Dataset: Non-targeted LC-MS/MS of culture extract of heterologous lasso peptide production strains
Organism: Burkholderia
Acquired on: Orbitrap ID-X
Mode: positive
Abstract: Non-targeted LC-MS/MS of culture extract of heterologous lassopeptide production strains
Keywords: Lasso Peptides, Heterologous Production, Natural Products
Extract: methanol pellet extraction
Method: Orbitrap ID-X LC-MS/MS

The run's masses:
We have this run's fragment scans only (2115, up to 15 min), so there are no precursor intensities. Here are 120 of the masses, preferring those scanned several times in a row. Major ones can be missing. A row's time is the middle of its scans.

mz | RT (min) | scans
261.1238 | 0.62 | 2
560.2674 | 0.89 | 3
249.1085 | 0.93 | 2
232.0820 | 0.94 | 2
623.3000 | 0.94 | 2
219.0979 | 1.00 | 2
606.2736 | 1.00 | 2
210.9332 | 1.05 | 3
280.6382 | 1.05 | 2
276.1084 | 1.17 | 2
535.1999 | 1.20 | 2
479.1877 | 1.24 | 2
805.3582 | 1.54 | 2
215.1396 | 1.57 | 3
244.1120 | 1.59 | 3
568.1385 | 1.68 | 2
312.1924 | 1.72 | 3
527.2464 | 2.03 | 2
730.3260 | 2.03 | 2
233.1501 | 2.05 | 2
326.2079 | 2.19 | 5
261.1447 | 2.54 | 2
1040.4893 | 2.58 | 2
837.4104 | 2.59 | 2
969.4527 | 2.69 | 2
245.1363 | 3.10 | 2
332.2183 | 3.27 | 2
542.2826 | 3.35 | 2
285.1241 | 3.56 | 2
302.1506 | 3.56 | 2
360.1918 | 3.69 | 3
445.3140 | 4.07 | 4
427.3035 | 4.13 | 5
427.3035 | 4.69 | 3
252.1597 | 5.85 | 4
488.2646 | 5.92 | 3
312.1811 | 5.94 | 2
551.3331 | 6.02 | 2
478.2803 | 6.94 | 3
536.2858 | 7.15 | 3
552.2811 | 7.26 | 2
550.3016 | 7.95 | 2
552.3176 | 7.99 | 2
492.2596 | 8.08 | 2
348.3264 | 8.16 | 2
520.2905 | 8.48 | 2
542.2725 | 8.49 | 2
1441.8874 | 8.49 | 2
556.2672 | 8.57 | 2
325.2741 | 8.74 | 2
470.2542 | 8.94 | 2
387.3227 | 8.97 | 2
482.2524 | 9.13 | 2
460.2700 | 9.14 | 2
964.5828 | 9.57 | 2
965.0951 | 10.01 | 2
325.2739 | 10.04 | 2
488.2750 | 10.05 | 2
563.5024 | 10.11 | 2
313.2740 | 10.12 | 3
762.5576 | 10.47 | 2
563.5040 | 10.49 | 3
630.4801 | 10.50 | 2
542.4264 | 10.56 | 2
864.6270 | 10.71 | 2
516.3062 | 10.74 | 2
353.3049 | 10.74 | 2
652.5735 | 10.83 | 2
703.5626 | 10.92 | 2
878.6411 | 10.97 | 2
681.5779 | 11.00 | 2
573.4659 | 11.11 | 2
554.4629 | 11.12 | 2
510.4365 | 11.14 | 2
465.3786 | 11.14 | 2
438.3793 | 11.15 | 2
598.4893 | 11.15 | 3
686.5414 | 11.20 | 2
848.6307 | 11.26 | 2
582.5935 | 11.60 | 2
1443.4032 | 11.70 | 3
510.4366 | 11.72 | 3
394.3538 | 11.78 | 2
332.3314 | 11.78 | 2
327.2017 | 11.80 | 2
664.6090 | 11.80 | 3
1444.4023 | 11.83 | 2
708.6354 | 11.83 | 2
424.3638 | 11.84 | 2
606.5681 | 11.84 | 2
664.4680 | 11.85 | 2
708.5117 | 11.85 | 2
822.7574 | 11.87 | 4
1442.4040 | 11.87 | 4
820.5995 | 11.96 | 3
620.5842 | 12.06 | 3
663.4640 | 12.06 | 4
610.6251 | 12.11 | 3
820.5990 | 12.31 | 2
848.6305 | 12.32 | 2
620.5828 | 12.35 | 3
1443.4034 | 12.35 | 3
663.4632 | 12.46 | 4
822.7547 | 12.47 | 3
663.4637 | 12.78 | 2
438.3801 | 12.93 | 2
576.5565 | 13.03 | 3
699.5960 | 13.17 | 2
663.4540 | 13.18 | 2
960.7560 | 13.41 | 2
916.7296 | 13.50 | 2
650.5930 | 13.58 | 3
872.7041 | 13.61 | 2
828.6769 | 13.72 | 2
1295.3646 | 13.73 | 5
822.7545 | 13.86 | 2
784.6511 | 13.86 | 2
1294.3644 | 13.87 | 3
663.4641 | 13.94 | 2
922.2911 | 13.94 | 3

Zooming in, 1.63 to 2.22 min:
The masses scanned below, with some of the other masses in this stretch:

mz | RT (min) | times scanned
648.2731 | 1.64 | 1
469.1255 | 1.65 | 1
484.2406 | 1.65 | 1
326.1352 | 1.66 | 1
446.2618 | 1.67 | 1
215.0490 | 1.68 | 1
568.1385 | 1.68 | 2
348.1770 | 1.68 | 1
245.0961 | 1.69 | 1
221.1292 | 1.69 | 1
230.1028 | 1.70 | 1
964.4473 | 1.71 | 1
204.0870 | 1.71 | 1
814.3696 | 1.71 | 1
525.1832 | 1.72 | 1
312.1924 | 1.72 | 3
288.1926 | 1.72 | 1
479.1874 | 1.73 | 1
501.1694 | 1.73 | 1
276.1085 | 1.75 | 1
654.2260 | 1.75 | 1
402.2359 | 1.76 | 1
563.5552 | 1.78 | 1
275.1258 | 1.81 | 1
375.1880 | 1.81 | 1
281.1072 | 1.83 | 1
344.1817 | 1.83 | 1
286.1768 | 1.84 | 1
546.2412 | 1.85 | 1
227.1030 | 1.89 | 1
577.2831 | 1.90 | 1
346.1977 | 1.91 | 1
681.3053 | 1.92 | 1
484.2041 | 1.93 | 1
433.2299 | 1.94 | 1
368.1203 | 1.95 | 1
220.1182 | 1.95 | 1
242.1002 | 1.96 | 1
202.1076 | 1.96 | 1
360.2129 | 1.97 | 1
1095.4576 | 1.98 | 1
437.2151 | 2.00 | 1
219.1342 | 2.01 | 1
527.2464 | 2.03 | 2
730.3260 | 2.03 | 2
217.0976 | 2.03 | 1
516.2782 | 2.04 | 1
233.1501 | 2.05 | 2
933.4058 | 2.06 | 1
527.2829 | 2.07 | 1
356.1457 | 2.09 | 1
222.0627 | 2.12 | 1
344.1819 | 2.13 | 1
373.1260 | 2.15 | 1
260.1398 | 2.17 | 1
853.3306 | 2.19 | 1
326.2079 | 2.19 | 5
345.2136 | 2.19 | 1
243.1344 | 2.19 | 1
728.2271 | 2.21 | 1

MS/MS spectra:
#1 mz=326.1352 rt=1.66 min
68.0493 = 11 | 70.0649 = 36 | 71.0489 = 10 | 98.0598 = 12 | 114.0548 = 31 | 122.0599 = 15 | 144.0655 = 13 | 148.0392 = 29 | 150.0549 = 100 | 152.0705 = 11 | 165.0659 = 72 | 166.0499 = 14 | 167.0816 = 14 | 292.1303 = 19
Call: Ion C14H20N3O6+, likely [M+H]+ of C14H19N3O6; structure open.
Fragment ions:
- 68.0493 = C4H6N+
- 70.0649 = C4H8N+
- 71.0489 = C4H7O+
- 98.0598 = C5H8NO+
- 114.0548 = C5H8NO2+
- 122.0599 = C7H8NO+
- 144.0655 = C6H10NO3+ (C8H10N2O3 lost)
- 148.0392 = C8H6NO2+ (C6H14N2O4 lost)
- 150.0549 = C8H8NO2+ (C6H12N2O4 lost)
- 152.0705 = C8H10NO2+ (C6H10N2O4 lost)
- 165.0659 = C8H9N2O2+ (C6H11NO4 lost)
- 166.0499 = C8H8NO3+ (C6H12N2O3 lost)
- 167.0816 = C8H11N2O2+ (C6H9NO4 lost)

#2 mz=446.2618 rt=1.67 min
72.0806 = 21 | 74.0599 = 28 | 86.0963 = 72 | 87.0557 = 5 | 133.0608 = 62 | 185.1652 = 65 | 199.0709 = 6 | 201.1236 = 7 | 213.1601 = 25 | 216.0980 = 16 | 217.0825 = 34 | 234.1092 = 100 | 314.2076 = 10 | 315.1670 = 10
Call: Ion C19H36N5O7+, likely [M+H]+ of C19H35N5O7; structure open.
Fragment ions:
- 72.0806 = C4H10N+
- 74.0599 = C3H8NO+
- 86.0963 = C5H12N+
- 87.0557 = C3H7N2O+
- 133.0608 = C4H9N2O3+
- 185.1652 = C10H21N2O+
- 199.0709 = C8H11N2O4+
- 201.1236 = C9H17N2O3+
- 213.1601 = C11H21N2O2+
- 216.0980 = C8H14N3O4+
- 217.0825 = C8H13N2O5+
- 234.1092 = C8H16N3O5+
- 314.2076 = C15H28N3O4+ (C4H8N2O3 lost)
- 315.1670 = C13H23N4O5+ (C6H13NO2 lost)

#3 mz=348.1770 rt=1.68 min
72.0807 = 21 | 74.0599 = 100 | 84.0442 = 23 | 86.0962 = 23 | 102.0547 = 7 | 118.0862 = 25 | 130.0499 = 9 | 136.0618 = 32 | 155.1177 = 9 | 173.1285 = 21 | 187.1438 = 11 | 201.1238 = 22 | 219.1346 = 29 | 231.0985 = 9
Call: Ion C14H26N3O7+, likely [M+H]+ of C14H25N3O7; structure open. Likely class: Carboxylic acids and derivatives.
Fragment ions:
- 72.0807 = C4H10N+
- 74.0599 = C3H8NO+
- 84.0442 = C4H6NO+
- 86.0962 = C5H12N+
- 102.0547 = C4H8NO2+
- 118.0862 = C5H12NO2+
- 130.0499 = C5H8NO3+
- 155.1177 = C8H15N2O+ (C6H11NO6 lost)
- 173.1285 = C8H17N2O2+ (C6H9NO5 lost)
- 187.1438 = C9H19N2O2+ (C5H7NO5 lost)
- 201.1238 = C9H17N2O3+ (C5H9NO4 lost)
- 219.1346 = C9H19N2O4+ (C5H7NO3 lost)

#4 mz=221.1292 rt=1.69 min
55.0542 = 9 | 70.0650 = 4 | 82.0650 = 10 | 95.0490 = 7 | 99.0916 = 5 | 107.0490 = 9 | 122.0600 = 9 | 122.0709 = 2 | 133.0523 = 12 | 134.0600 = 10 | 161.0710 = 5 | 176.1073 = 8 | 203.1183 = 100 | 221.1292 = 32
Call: Ion C12H17N2O2+, likely [M+H]+ of C12H16N2O2; structure open.
Fragment ions:
- 55.0542 = C4H7+ (C8H10N2O2 lost)
- 70.0650 = C4H8N+ (C8H9NO2 lost)
- 82.0650 = C5H8N+ (C7H9NO2 lost)
- 95.0490 = C6H7O+ (C6H10N2O lost)
- 99.0916 = C5H11N2+ (C7H6O2 lost)
- 107.0490 = C7H7O+ (C5H10N2O lost)
- 122.0600 = C7H8NO+ (C5H9NO lost)
- 133.0523 = C8H7NO+•
- 134.0600 = C8H8NO+ (C4H9NO lost)
- 161.0710 = C9H9N2O+ (C3H8O lost)
- 176.1073 = C11H14NO+ (CH3NO lost)
- 203.1183 = C12H15N2O+ (H2O lost)
- 221.1292 = C12H17N2O2+ precursor

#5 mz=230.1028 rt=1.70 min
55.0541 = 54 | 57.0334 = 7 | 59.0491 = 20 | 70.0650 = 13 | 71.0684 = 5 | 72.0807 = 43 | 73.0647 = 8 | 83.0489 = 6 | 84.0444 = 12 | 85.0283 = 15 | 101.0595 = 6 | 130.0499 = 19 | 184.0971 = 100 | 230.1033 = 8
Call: Ion C10H16NO5+, likely [M+H]+ of C10H15NO5; structure open. Likely class: Carboxylic acids and derivatives.
Fragment ions:
- 55.0541 = C4H7+ (C6H9NO5 lost)
- 57.0334 = C3H5O+ (C7H11NO4 lost)
- 59.0491 = C3H7O+ (C7H9NO4 lost)
- 70.0650 = C4H8N+ (C6H8O5 lost)
- 72.0807 = C4H10N+ (C6H6O5 lost)
- 73.0647 = C4H9O+ (C6H7NO4 lost)
- 83.0489 = C5H7O+ (C5H9NO4 lost)
- 84.0444 = C4H6NO+ (C6H10O4 lost)
- 85.0283 = C4H5O2+ (C6H11NO3 lost)
- 101.0595 = C5H9O2+ (C5H7NO3 lost)
- 130.0499 = C5H8NO3+ (C5H8O2 lost)
- 184.0971 = C9H14NO3+ (CH2O2 lost)
- 230.1033 = C10H16NO5+ precursor
Structure candidates for C10H15NO5 [M+H]+, most likely first:
- CC(C)C(C(=O)O)N1C(=O)CCC1C(=O)O (in silico): 0.16
- CC(C)C(C(=O)O)N1CC(C(=O)O)CC1=O: 0.05
- none of these: 0.79

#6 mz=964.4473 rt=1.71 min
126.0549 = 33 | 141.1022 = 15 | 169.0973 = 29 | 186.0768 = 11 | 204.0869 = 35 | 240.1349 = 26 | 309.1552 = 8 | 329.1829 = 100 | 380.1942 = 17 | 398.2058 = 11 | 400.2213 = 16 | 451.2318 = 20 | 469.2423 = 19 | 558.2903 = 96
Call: Best ion formula, uncertain: C38H70N5O23+.
Fragment ions:
- 126.0549 = C6H8NO2+
- 141.1022 = C7H13N2O+
- 169.0973 = C8H13N2O2+
- 240.1349 = C11H18N3O3+
- 380.1942 = C19H28N2O6+•
- 398.2058 = C22H28N3O4+
- 400.2213 = C22H30N3O4+
- 451.2318 = C24H35O8+
- 469.2423 = C24H37O9+
- 558.2903 = C27H44NO11+

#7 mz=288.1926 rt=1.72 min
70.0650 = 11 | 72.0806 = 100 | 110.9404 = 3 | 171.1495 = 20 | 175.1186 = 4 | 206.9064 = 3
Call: Ion C13H26N3O4+, likely [M+H]+ of C13H25N3O4; structure open.
Fragment ions:
- 70.0650 = C4H8N+
- 72.0806 = C4H10N+
- 171.1495 = C9H19N2O+ (C4H7NO3 lost)
Structure candidates for C13H25N3O4 [M+H]+, most likely first:
- Val-Val-Ala, CC(NC(=O)C(NC(=O)C(N)C(C)C)C(C)C)C(=O)O: 0.27
- Val-Ala-Val, CC(NC(=O)C(N)C(C)C)C(=O)NC(C(=O)O)C(C)C: 0.07
- none of these: 0.66

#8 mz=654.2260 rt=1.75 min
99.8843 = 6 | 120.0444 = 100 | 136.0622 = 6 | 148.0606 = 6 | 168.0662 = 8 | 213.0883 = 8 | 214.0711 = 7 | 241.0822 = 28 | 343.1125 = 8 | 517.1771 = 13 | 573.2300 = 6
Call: Ion C27H36N5O14+, likely [M+H]+ of C27H35N5O14; structure open. Likely class: Carboxylic acids and derivatives.
Fragment ions:
- 120.0444 = C7H6NO+
- 136.0622 = C5H6N5+
- 148.0606 = C5H10NO4+
- 168.0662 = C8H10NO3+
- 214.0711 = C9H12NO5+
- 241.0822 = C10H13N2O5+
- 517.1771 = C20H29N4O12+ (C7H7NO2 lost)
Structure candidates for C27H35N5O14 [M+H]+, most likely first:
- Nc1ccc(C(=O)NC(CCC(=O)NC(CCC(=O)NC(CCC(=O)NC(CCC(=O)O)C(=O)O)C(=O)O)C(=O)O)C(=O)O)cc1 (in silico): 0.22
- none of these: 0.78

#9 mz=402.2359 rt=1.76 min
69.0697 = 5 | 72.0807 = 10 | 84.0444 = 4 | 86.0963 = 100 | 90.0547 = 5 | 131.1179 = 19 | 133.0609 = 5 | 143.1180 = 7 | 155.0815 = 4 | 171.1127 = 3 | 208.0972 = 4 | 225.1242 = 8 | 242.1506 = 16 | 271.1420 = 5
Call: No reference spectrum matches. No formula scored well. Small ions: 143.1180 C7H15N2O+, 131.1179 C6H15N2O+, 86.0963 C5H12N+, 72.0807 C4H10N+, 69.0697 C5H9+.

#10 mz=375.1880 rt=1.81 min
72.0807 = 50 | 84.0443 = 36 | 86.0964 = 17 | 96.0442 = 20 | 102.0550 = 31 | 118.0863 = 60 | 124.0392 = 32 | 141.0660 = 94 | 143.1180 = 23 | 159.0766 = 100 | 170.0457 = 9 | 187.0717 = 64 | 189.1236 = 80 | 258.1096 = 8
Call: Ion C15H27N4O7+, likely [M+H]+ of C15H26N4O7; structure open.
Fragment ions:
- 72.0807 = C4H10N+
- 84.0443 = C4H6NO+
- 86.0964 = C5H12N+
- 96.0442 = C5H6NO+
- 102.0550 = C4H8NO2+
- 118.0863 = C5H12NO2+
- 124.0392 = C6H6NO2+
- 141.0660 = C6H9N2O2+
- 143.1180 = C7H15N2O+
- 159.0766 = C6H11N2O3+
- 187.0717 = C7H11N2O4+ (C8H16N2O3 lost)
- 189.1236 = C8H17N2O3+ (C7H10N2O4 lost)
Structure candidates for C15H26N4O7 [M+H]+, most likely first:
- CC(NC(=O)C(CCC(=O)O)NC(=O)CN)C(=O)NC(C(=O)O)C(C)C (in silico): 0.14
- none of these: 0.86

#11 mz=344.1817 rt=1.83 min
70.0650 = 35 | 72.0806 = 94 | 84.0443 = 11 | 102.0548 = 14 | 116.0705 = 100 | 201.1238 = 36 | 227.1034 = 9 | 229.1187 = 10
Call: Ion C15H26N3O6+, likely [M+H]+ of C15H25N3O6; structure open. Likely class: Carboxylic acids and derivatives.
Fragment ions:
- 70.0650 = C4H8N+
- 72.0806 = C4H10N+
- 84.0443 = C4H6NO+
- 102.0548 = C4H8NO2+
- 116.0705 = C5H10NO2+
- 201.1238 = C9H17N2O3+ (C6H9NO3 lost)
- 227.1034 = C10H15N2O4+ (C5H11NO2 lost)
- 229.1187 = C10H17N2O4+ (C5H9NO2 lost)
Structure candidates for C15H25N3O6 [M+H]+, most likely first:
- Val-Glu-Pro, CC(C)C(N)C(=O)NC(CCC(=O)O)C(=O)N1CCCC1C(=O)O: 0.38
- Glu-Val-Pro, CC(C)C(NC(=O)C(N)CCC(=O)O)C(=O)N1CCCC1C(=O)O: 0.11
- none of these: 0.51

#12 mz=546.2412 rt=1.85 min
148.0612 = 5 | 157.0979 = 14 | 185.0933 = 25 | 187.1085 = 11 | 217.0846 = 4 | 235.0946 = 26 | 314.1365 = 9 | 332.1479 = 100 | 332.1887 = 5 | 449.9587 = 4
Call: Ion C22H36N5O11+, likely [M+H]+ of C22H35N5O11; structure open. Likely class: Polypeptides.
Fragment ions:
- 157.0979 = C7H13N2O2+
- 187.1085 = C8H15N2O3+
- 235.0946 = C11H13N3O3+•
Structure candidates for C22H35N5O11 [M+H]+, most likely first:
- CC(C)C(NC(=O)C(N)CC(=O)O)C(=O)N1CCCC1C(=O)NC(CO)C(=O)NC(CCC(=O)O)C(=O)O (in silico): 0.22
- none of these: 0.78

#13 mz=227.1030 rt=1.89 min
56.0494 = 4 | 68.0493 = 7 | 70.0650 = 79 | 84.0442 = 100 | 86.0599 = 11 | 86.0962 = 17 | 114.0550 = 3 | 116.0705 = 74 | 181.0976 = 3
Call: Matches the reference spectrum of PyroGlu-Pro. Formula C10H14N2O4, ion [M+H]+, structure C1CCN(C(=O)C2CCC(=O)N2)C1C(=O)O. (Carboxylic acids and derivatives).
Fragment ions:
- 56.0494 = C3H6N+ (C7H9NO4 lost)
- 70.0650 = C4H8N+ pyrrolinium (proline/pyrrolidine immonium)
- 84.0442 = C4H6NO+ (*C1CCC(=O)N1)
- 116.0705 = C5H10NO2+ (C5H5NO2 lost)
- 181.0976 = C9H13N2O2+ (CH2O2 lost)

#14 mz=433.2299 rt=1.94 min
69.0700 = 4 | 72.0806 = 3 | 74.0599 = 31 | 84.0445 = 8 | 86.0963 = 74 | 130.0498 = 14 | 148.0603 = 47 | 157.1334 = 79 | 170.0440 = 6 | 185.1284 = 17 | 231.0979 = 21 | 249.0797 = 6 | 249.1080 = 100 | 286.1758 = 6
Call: Ion C18H33N4O8+, likely [M+H]+ of C18H32N4O8; structure open. Likely class: Polypeptides.
Fragment ions:
- 74.0599 = C3H8NO+
- 84.0445 = C4H6NO+
- 86.0963 = C5H12N+
- 130.0498 = C5H8NO3+
- 148.0603 = C5H10NO4+
- 157.1334 = C8H17N2O+
- 170.0440 = C7H8NO4+
- 185.1284 = C9H17N2O2+
- 231.0979 = C9H15N2O5+
- 249.1080 = C9H17N2O6+ (C9H16N2O2 lost)
- 286.1758 = C13H24N3O4+ (C5H9NO4 lost)
Structure candidates for C18H32N4O8 [M+H]+, most likely first:
- CCC(C)C(NC(=O)C(C)N)C(=O)NC(C(=O)NC(CCC(=O)O)C(=O)O)C(C)O (in silico): 0.20
- none of these: 0.80

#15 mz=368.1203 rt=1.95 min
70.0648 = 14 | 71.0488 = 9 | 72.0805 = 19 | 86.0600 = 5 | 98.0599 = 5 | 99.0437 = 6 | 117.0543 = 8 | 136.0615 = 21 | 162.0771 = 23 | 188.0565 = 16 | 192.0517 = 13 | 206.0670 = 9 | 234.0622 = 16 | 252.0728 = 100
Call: Ion C14H18N5O7+, likely [M+H]+ of C14H17N5O7; structure open. Likely class: Purine nucleosides.
Fragment ions:
- 70.0648 = C4H8N+
- 71.0488 = C4H7O+
- 72.0805 = C4H10N+
- 86.0600 = C4H8NO+
- 98.0599 = C5H8NO+
- 99.0437 = C5H7O2+
- 117.0543 = C5H9O3+
- 136.0615 = C5H6N5+
- 162.0771 = C7H8N5+
- 188.0565 = C8H6N5O+ (C6H12O6 lost)
- 192.0517 = C7H6N5O2+ (C7H12O5 lost)
- 206.0670 = C8H8N5O2+ (C6H10O5 lost)
- 234.0622 = C9H8N5O3+ (C5H10O4 lost)
- 252.0728 = C9H10N5O4+ (C5H8O3 lost)
Structure candidates for C14H17N5O7 [M+H]+, most likely first:
- O=C(O)CC(Nc1ncnc2c1ncn2C1CC(O)C(CO)O1)C(=O)O (in silico): 0.21
- none of these: 0.79

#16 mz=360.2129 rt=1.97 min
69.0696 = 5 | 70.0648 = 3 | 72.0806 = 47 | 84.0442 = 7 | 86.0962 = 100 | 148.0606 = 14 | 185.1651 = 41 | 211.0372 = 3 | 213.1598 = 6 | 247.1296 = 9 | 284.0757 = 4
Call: Ion C16H30N3O6+, likely [M+H]+ of C16H29N3O6; structure open. Likely class: Polypeptides.
Fragment ions:
- 69.0696 = C5H9+
- 72.0806 = C4H10N+
- 84.0442 = C4H6NO+
- 86.0962 = C5H12N+
- 148.0606 = C5H10NO4+
- 185.1651 = C10H21N2O+ (C6H9NO5 lost)
- 213.1598 = C11H21N2O2+ (C5H9NO4 lost)
- 247.1296 = C10H19N2O5+ (C6H11NO lost)
Structure candidates for C16H29N3O6 [M+H]+, most likely first:
- Ile-Val-Glu, CCC(C)C(N)C(=O)NC(C(=O)NC(CCC(=O)O)C(=O)O)C(C)C: 0.48
- Leu-Val-Glu, CC(C)CC(N)C(=O)NC(C(=O)NC(CCC(=O)O)C(=O)O)C(C)C: 0.06
- Val-Ile-Glu, CCC(C)C(NC(=O)C(N)C(C)C)C(=O)NC(CCC(=O)O)C(=O)O: 0.04
- none of these: 0.42

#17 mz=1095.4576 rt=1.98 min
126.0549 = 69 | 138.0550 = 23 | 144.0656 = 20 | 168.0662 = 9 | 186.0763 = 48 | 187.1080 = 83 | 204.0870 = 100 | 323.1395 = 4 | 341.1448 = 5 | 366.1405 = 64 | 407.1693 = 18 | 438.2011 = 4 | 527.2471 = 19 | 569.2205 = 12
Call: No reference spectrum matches. No formula scored well. Small ions: 144.0656 C6H10NO3+, 138.0550 C7H8NO2+, 126.0549 C6H8NO2+.

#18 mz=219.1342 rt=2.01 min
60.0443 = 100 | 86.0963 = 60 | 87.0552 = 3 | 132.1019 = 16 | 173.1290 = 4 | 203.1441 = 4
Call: [M+H]+, C9H18N2O4, OCC(N)C(=O)NC(CC(C)C)C(=O)O, Serylleucine [level 2] Regioisomers cannot be ruled out by MS2. (Organic acids and derivatives / Carboxylic acids and derivatives).
Fragment ions:
- 60.0443 = C2H6NO+ (C7H13NO3 lost)
- 86.0963 = C5H12N+ (C4H7NO4 lost)
- 87.0552 = C3H7N2O+ (C6H12O3 lost)
- 132.1019 = C6H14NO2+ (C3H5NO2 lost)
- 173.1290 = C8H17N2O2+ (CH2O2 lost)

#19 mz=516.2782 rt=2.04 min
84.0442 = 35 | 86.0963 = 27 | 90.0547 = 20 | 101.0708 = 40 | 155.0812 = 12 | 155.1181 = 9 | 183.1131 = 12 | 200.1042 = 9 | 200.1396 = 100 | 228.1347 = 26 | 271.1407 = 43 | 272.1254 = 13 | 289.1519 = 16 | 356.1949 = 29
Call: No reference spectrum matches. No formula scored well. Small ions: 155.1181 C8H15N2O+, 155.0812 C7H11N2O2+, 101.0708 C4H9N2O+, 90.0547 C3H8NO2+, 86.0963 C5H12N+, 84.0442 C4H6NO+.

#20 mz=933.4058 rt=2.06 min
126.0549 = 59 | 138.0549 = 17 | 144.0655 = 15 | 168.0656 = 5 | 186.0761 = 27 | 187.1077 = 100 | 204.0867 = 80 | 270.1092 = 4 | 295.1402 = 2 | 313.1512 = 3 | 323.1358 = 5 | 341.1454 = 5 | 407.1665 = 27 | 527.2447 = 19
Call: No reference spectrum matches. No formula scored well. Small ions: 168.0656 C8H10NO3+, 144.0655 C6H10NO3+, 138.0549 C7H8NO2+, 126.0549 C6H8NO2+.

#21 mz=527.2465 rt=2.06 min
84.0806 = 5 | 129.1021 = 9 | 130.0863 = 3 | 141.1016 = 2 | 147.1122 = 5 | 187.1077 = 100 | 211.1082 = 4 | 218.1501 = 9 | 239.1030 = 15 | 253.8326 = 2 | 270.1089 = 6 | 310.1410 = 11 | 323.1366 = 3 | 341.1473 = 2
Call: Best ion formula, uncertain: C22H35N6O9+. Another ion of the same compound would help confirm this.
Fragment ions:
- 84.0806 = C5H10N+
- 129.1021 = C6H13N2O+
- 147.1122 = C6H15N2O2+
- 187.1077 = C8H15N2O3+
- 211.1082 = C10H15N2O3+
- 218.1501 = C9H20N3O3+
- 270.1089 = C11H16N3O5+
- 310.1410 = C16H22O6+•

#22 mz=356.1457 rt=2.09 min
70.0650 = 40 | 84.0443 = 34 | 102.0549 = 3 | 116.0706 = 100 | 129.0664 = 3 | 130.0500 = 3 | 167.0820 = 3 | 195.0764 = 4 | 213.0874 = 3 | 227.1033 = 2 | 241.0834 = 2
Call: Ion C15H22N3O7+, likely [M+H]+ of C15H21N3O7; structure open.
Fragment ions:
- 70.0650 = C4H8N+
- 84.0443 = C4H6NO+
- 116.0706 = C5H10NO2+
- 195.0764 = C9H11N2O3+ (C6H11NO4 lost)
Structure candidates, most likely first:
- Glu-Glu-Pro, NC(CCC(=O)O)C(=O)NC(CCC(=O)O)C(=O)N1CCCC1C(=O)O as [M+H-H2O]+: 0.18
- O=C(O)CCC(NC(=O)C1CCC(=O)N1)C(=O)N1CCCC1C(=O)O as [M+H]+ (in silico): 0.13
- none of these: 0.69

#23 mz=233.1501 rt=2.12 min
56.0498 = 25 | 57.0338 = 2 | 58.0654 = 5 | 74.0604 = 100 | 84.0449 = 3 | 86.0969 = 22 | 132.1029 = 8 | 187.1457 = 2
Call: Ion C10H21N2O4+, likely [M+H]+ of C10H20N2O4; structure open. Likely class: Carboxylic acids and derivatives.
Fragment ions:
- 56.0498 = C3H6N+ (C7H15NO4 lost)
- 58.0654 = C3H8N+ (C7H13NO4 lost)
- 74.0604 = C3H8NO+ (C7H13NO3 lost)
- 86.0969 = C5H12N+ (C5H9NO4 lost)

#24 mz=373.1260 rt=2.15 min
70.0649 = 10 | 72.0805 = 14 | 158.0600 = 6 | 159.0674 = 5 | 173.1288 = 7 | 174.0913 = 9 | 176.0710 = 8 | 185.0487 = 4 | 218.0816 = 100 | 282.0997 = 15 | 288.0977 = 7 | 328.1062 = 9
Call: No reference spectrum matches. No formula scored well. Small ions: 173.1288 C8H17N2O2+, 72.0805 C4H10N+, 70.0649 C4H8N+.

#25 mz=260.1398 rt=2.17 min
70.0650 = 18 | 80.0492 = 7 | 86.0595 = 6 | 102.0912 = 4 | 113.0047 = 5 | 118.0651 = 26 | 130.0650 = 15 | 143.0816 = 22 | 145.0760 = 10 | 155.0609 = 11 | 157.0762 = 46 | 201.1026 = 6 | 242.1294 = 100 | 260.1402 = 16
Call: Ion C14H18N3O2+, likely [M+H]+ of C14H17N3O2; structure open. Likely class: Indoles and derivatives.
Fragment ions:
- 70.0650 = C4H8N+ (C10H10N2O2 lost)
- 80.0492 = C5H6N+ (C9H12N2O2 lost)
- 86.0595 = C4H8NO+ (C10H10N2O lost)
- 102.0912 = C5H12NO+ (C9H6N2O lost)
- 118.0651 = C8H8N+ (C6H10N2O2 lost)
- 130.0650 = C9H8N+ (C5H10N2O2 lost)
- 143.0816 = C6H11N2O2+ (C8H7N lost)
- 145.0760 = C9H9N2+ (C5H9NO2 lost)
- 155.0609 = C10H7N2+ (C4H11NO2 lost)
- 157.0762 = C10H9N2+ (C4H9NO2 lost)
- 201.1026 = C12H13N2O+ (C2H5NO lost)
- 242.1294 = C14H16N3O+ (H2O lost)
- 260.1402 = C14H18N3O2+ precursor

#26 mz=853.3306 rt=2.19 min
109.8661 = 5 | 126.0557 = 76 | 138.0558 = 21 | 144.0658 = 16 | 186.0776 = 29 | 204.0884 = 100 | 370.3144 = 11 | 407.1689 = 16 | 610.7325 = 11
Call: Tentatively CC(=O)NC1C(OC2C(OC3C(O)C(C)OC(O)C3O)OC(C)C(O)C2OC2OC(C)C(O)C(O)C2O)OC(CO)C(O)C1OC1OC(C(=O)O)C(O)C(O)C1O or a related isomer (C32H53NO24, [M+NH4]+). Likely class: Organooxygen compounds.
Fragment ions:
- 126.0557 = C6H8NO2+
- 138.0558 = C7H8NO2+
- 144.0658 = C6H10NO3+
- 204.0884 = C11H12N2O2+•
- 407.1689 = C21H27O8+
Structure candidates for C32H53NO24 [M+NH4]+, most likely first:
- CC(=O)NC1C(OC2C(OC3C(O)C(C)OC(O)C3O)OC(C)C(O)C2OC2OC(C)C(O)C(O)C2O)OC(CO)C(O)C1OC1OC(C(=O)O)C(O)C(O)C1O: 0.25
- CC(=O)NC1C(OC2C(O)OC(C)C(O)C2O)OC(CO)C(O)C1OC1OC(C(=O)O)C(OC2OC(C)C(O)C(O)C2OC2OC(C)C(O)C(O)C2O)C(O)C1O: 0.12
- CC(=O)NC1C(O)OC(CO)C(O)C1OC1OC(C(=O)O)C(O)C(O)C1OC1OC(C)C(O)C(O)C1OC1OC(C)C(OC2OC(C)C(O)C(O)C2O)C(O)C1O: 0.06
- CC(=O)NC1C(O)OC(CO)C(O)C1OC1OC(C)C(O)C(O)C1OC1OC(C)C(O)C(OC2OC(C)C(O)C(O)C2OC2OC(C(=O)O)C(O)C(O)C2O)C1O: 0.05
- none of these: 0.52

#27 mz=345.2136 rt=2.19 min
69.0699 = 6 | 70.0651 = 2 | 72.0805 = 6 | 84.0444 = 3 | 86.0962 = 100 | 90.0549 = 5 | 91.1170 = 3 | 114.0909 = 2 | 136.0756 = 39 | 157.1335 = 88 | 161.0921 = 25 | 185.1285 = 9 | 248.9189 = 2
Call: Ion C15H29N4O5+, likely [M+H]+ of C15H28N4O5; structure open. Likely class: Polypeptides.
Fragment ions:
- 69.0699 = C5H9+
- 72.0805 = C4H10N+
- 86.0962 = C5H12N+
- 90.0549 = C3H8NO2+
- 136.0756 = C8H10NO+
- 157.1335 = C8H17N2O+ (C7H12N2O4 lost)
- 161.0921 = C6H13N2O3+ (C9H16N2O2 lost)
- 185.1285 = C9H17N2O2+ (C6H12N2O3 lost)
Structure candidates for C15H28N4O5 [M+H]+, most likely first:
- CC(C)CC(N)C(=O)NC(C)C(=O)NC(C)C(=O)NC(C)C(=O)O: 0.09
- CCC(C)C(NC(=O)C(C)N)C(=O)NC(C)C(=O)NC(C)C(=O)O (in silico): 0.06
- CC(C)CC(NC(=O)C(C)N)C(=O)NC(C)C(=O)NC(C)C(=O)O (in silico): 0.06
- none of these: 0.79

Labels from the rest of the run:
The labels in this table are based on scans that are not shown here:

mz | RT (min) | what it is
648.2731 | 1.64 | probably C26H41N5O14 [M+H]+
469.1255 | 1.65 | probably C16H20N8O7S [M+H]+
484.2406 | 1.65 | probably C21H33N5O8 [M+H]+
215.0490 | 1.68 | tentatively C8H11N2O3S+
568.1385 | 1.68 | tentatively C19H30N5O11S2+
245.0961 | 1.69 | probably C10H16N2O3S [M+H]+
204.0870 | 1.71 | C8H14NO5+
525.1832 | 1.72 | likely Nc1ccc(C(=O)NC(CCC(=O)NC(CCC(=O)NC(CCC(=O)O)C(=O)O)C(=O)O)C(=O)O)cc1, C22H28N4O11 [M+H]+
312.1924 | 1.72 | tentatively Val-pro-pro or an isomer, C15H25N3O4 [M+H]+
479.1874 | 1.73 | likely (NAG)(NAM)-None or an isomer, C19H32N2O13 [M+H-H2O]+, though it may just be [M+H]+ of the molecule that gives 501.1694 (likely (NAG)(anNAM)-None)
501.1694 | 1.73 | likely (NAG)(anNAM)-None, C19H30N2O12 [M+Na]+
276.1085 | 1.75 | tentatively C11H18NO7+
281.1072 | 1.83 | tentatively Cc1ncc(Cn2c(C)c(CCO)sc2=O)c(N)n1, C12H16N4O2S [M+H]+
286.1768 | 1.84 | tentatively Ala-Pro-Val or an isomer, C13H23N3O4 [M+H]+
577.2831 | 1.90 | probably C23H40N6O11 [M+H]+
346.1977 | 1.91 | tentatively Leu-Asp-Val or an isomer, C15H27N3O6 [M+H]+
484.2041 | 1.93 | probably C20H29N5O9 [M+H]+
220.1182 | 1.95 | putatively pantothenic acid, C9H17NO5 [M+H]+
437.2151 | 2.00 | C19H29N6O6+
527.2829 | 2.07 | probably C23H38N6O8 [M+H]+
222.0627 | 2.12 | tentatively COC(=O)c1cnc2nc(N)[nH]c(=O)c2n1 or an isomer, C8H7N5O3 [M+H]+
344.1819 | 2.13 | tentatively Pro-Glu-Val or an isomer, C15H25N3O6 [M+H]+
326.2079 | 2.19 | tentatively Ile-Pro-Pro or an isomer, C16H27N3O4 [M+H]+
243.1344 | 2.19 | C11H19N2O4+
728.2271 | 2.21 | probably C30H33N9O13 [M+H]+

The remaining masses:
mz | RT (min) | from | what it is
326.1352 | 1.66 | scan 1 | probably C14H19N3O6 [M+H]+
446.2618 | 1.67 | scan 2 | probably C19H35N5O7 [M+H]+
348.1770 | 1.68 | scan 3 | probably C14H25N3O7 [M+H]+
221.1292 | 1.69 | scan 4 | probably C12H16N2O2 [M+H]+
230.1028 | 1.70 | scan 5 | probably C10H15NO5 [M+H]+
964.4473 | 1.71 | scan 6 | tentatively C38H70N5O23+
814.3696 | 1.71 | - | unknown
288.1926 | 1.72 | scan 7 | probably C13H25N3O4 [M+H]+
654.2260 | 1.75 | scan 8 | probably C27H35N5O14 [M+H]+
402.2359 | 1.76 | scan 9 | unknown
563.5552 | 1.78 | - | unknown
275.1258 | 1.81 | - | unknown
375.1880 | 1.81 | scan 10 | probably C15H26N4O7 [M+H]+
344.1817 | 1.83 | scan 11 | probably C15H25N3O6 [M+H]+
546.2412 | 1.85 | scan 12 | probably C22H35N5O11 [M+H]+
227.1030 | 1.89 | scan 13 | putatively PyroGlu-Pro, C10H14N2O4 [M+H]+
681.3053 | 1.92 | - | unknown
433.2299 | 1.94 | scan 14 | probably C18H32N4O8 [M+H]+
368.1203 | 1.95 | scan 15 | probably C14H17N5O7 [M+H]+
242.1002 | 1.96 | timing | probably [M+Na]+ of the molecule that gives 220.1182 (putatively pantothenic acid)
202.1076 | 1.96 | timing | probably [M+H-H2O]+ of the molecule that gives 220.1182 (putatively pantothenic acid)
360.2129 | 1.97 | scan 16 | probably C16H29N3O6 [M+H]+
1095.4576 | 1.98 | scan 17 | unknown
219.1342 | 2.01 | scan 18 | putatively Serylleucine or an isomer, C9H18N2O4 [M+H]+
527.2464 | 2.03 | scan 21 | tentatively C22H35N6O9+
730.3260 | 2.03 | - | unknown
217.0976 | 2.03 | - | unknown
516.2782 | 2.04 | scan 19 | unknown
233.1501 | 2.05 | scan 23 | probably C10H20N2O4 [M+H]+
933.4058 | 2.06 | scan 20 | unknown
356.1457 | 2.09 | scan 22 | probably C15H21N3O7 [M+H]+
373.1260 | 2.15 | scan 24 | unknown
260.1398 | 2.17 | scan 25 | probably C14H17N3O2 [M+H]+
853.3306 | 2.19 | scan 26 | tentatively CC(=O)NC1C(OC2C(OC3C(O)C(C)OC(O)C3O)OC(C)C(O)C2OC2OC(C)C(O)C(O)C2O)OC(CO)C(O)C1OC1OC(C(=O)O)C(O)C(O)C1O or an isomer, C32H53NO24 [M+NH4]+
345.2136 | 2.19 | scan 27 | probably C15H28N4O5 [M+H]+

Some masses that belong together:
- At 1.95 min, 3 masses probably come from one molecule, putatively pantothenic acid (C9H17NO5): 220.1182 [M+H]+, 242.1002 [M+Na]+ and 202.1076 [M+H-H2O]+.